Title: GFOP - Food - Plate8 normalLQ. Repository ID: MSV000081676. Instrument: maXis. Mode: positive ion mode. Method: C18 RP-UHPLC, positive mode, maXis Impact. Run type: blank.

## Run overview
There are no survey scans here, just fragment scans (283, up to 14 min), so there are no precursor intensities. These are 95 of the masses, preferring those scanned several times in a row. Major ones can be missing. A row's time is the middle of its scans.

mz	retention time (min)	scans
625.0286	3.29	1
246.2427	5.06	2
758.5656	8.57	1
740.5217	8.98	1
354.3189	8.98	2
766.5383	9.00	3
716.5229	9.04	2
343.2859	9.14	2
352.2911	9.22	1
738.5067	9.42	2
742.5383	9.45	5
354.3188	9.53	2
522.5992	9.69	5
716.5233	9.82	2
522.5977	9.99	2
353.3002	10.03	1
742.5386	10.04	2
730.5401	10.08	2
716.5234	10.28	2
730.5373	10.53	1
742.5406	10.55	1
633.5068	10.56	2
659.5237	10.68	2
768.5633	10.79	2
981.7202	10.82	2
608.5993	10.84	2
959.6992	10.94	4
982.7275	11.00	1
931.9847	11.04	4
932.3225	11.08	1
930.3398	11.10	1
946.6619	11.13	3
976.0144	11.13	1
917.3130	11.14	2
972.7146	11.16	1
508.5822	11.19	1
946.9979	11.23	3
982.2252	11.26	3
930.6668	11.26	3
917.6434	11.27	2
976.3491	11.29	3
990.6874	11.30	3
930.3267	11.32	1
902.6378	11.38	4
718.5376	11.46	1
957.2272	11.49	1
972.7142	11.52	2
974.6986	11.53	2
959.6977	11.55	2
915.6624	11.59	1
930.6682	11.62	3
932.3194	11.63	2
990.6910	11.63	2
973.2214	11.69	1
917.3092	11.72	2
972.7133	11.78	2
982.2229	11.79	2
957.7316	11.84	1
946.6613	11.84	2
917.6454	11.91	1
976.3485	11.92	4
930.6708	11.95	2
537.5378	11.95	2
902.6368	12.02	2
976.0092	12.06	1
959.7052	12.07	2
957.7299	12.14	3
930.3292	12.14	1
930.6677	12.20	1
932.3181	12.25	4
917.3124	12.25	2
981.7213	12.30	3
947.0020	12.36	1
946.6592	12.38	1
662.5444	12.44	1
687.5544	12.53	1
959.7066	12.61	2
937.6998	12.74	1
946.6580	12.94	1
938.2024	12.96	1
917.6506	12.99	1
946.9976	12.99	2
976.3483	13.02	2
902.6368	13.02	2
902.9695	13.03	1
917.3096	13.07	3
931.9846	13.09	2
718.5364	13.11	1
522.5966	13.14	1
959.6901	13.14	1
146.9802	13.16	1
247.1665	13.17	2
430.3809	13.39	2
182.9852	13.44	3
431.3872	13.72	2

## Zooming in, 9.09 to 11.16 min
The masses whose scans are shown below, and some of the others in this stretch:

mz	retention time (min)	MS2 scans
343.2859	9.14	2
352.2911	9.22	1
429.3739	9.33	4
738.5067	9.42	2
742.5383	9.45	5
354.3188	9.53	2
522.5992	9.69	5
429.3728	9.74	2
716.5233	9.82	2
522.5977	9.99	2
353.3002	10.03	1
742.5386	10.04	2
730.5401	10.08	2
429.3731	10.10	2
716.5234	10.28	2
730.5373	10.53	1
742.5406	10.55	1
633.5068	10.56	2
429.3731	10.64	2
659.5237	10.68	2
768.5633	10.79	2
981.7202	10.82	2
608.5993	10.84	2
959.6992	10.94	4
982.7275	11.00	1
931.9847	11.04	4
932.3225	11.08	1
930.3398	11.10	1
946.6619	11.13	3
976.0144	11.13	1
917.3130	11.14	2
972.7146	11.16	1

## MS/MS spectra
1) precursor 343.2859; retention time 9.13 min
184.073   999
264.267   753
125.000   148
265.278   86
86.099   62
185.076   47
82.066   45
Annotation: Candidate ion formulas, none certain: C21H35N4+ 0.08. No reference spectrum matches.

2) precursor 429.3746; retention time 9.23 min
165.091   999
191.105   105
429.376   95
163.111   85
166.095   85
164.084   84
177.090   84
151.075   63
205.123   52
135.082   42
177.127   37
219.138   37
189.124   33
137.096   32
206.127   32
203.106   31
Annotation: Fragments: 205.123 C13H17O2+, 177.090 C11H13O2+, 165.091 C10H13O2+, 151.075 C9H11O2+. Likely formula C29H48O2 ([M+H]+, ion C29H49O2+). (p = 0.80). Class: Prenol lipids.
Chance of each structure for C29H48O2 [M+H]+: Cc1c(C)c2c(c(C)c1O)CCC(C)(C=CCC(C)CCCC(C)CCCC(C)C)O2 19%; Cc1c(C)c2c(c(C)c1O)CCC(C)(CCCC(C)CCCC(C)CCC1CC1C)O2 5%; C=C(C)C(CCC(C)CCCC(C)C)CCC1(C)CCc2c(C)c(O)c(C)c(C)c2O1 4%; CCCCCCCCCCCCCC=CCC1(C)CCc2c(C)c(O)c(C)c(C)c2O1 3%; none of these 69%

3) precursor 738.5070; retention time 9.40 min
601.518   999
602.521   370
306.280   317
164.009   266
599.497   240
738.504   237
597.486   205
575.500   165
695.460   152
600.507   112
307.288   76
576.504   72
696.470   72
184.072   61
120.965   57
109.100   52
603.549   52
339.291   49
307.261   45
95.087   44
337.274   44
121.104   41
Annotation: Losses from the precursor: C2H8NO4P to 597.486. Assigned product ions: 601.518 C37H70NaO4+, 306.280 C20H36NO+, 164.009 C2H8NNaO4P+. Tentative composition C39H74NNaO8P+. (p = 0.86) Class: Glycerophospholipids.

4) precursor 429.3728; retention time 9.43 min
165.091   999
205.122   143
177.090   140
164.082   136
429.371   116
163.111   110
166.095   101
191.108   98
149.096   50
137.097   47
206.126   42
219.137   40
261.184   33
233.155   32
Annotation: Likely formula C29H48O2 ([M+H]+, ion C29H49O2+). (p = 0.73) Class: Prenol lipids.

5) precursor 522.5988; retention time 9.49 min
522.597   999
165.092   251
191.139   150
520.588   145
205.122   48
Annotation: Tentative composition C36H76N+. A better scan would help confirm this.

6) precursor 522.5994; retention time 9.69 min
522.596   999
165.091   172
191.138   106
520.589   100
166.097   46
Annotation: Tentative composition C36H76N+.

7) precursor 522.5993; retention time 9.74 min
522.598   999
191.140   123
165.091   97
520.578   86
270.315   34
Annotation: Tentative composition C36H76N+.

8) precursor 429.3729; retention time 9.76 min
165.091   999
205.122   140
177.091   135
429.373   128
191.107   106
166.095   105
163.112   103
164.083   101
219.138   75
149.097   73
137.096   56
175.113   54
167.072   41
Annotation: Fragments: 219.138 C14H19O2+, 205.122 C13H17O2+, 191.107 C12H15O2+, 177.091 C11H13O2+, 165.091 C10H13O2+, 163.112 C11H15O+. Tentative composition C29H49O2+. (p = 0.58)

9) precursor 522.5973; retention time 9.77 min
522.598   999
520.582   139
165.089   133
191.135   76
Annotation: Tentative composition C36H76N+.

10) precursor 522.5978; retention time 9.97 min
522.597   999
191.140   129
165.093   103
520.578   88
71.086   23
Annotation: The ion is C36H76N+. A better scan would help confirm this.

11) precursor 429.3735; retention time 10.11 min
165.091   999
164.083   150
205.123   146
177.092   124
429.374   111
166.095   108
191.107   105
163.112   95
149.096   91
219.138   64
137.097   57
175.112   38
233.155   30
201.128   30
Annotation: Fragments: 205.123 C13H17O2+, 191.107 C12H15O2+, 177.092 C11H13O2+, 165.091 C10H13O2+, 163.112 C11H15O+, 149.096 C10H13O+. Likely formula C29H48O2 ([M+H]+, ion C29H49O2+). (p = 0.74)

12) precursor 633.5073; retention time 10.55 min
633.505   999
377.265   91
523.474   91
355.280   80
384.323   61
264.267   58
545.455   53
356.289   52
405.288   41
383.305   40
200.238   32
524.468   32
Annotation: Tentative composition C37H70NaO6+.

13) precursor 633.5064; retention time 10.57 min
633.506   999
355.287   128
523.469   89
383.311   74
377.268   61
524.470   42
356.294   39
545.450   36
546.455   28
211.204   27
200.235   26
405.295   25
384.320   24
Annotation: Tentative composition C37H70NaO6+. A better scan would help confirm this.

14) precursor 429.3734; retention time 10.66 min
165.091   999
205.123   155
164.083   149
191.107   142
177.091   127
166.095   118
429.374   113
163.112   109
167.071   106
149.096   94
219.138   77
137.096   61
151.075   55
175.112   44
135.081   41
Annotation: Likely formula C29H48O2 ([M+H]+, ion C29H49O2+). (p = 0.73) Class: Prenol lipids.

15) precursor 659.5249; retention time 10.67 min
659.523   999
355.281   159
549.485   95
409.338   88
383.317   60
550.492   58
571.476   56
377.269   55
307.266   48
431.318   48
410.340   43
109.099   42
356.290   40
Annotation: Fragment formulas: 383.317 C23H43O4+, 377.269 C23H37O4+, 355.281 C19H40NaO4+. Tentative composition C39H72NaO6+.

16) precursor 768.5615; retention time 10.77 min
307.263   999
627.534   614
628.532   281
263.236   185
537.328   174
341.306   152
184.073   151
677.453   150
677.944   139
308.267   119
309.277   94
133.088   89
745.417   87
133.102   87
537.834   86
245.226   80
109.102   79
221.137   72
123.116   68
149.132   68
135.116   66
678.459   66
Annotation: Fragments with one fitting formula: 149.132 C11H17+, 135.116 C10H15+, 123.116 C9H15+. No formula scored well. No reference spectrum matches.

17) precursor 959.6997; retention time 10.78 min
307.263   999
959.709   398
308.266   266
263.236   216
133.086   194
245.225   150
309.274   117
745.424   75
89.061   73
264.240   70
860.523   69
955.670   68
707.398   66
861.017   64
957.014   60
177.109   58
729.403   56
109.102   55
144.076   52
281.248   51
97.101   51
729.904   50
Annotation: Fragments with one fitting formula: 109.102 C8H13+, 97.101 C7H13+. No formula scored well. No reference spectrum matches.

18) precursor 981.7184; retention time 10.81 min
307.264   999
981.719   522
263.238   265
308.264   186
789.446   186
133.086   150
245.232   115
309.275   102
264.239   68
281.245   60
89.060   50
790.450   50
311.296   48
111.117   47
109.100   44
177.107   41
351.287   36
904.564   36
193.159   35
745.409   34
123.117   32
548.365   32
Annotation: Fragments with one fitting formula: 89.060 C4H9O2+. No formula scored well. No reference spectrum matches.

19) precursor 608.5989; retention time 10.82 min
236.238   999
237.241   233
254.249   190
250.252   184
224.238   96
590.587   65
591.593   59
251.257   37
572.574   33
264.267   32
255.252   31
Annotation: Peaks explained: 590.587 C39H76NO2+, 254.249 C16H32NO+, 250.252 C17H32N+, 236.238 C16H30N+, 224.238 C15H30N+. Tentatively the lipid Cer 39:1;O2 (C39H77NO3, [M+H]+). (p = 0.66)

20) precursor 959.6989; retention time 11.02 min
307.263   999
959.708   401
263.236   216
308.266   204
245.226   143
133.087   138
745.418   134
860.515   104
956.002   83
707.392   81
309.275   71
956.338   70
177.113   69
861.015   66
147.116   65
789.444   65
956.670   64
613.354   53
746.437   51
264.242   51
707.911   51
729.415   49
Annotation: Fragments with one fitting formula: 147.116 C11H15+. No formula scored well. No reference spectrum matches.

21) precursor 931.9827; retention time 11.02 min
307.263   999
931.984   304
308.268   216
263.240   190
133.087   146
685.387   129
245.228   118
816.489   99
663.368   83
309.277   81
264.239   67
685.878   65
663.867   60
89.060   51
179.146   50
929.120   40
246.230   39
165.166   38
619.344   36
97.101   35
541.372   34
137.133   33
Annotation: Fragments with one fitting formula: 89.060 C4H9O2+. No formula scored well. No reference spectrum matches.

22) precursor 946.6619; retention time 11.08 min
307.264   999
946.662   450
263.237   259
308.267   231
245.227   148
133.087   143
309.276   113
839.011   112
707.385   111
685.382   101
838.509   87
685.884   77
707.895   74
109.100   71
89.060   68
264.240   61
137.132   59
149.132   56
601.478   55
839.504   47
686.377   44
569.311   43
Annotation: Fragments with one fitting formula: 149.132 C11H17+, 137.132 C10H17+, 89.060 C4H9O2+. No formula scored well. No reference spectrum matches.

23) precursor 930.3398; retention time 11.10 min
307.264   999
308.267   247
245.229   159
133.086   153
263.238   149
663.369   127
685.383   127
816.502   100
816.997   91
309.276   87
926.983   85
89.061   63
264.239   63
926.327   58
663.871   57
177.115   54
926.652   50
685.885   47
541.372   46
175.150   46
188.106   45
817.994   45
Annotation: Fragments with one fitting formula: 89.061 C4H9O2+. No formula scored well. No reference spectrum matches.

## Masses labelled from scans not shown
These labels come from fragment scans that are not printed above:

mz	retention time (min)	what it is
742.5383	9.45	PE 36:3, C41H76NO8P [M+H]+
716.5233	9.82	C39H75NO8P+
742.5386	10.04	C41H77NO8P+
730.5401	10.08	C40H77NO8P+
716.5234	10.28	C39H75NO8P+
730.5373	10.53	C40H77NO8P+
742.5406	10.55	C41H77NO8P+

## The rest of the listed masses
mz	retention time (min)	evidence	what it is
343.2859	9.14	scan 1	no label
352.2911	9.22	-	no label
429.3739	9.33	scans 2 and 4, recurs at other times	probably C29H48O2 [M+H]+ (perhaps background, or a peak's tail)
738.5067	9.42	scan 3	tentatively C39H74NNaO8P+
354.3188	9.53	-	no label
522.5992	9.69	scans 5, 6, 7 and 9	tentatively C36H76N+
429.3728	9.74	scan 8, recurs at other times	tentatively C29H49O2+ (perhaps background, or a peak's tail)
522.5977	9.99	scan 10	probably C36H76N+
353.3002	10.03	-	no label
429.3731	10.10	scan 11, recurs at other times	probably C29H48O2 [M+H]+ (perhaps background, or a peak's tail)
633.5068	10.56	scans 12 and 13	tentatively C37H70NaO6+
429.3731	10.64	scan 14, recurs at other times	probably C29H48O2 [M+H]+ (perhaps background, or a peak's tail)
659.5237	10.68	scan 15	tentatively C39H72NaO6+
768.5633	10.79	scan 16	no label
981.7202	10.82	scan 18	no label
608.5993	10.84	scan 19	tentatively Cer 39:1;O2, C39H77NO3 [M+H]+
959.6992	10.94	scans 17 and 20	no label
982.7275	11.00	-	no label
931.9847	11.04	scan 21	no label
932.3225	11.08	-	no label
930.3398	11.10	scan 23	no label
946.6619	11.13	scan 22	no label
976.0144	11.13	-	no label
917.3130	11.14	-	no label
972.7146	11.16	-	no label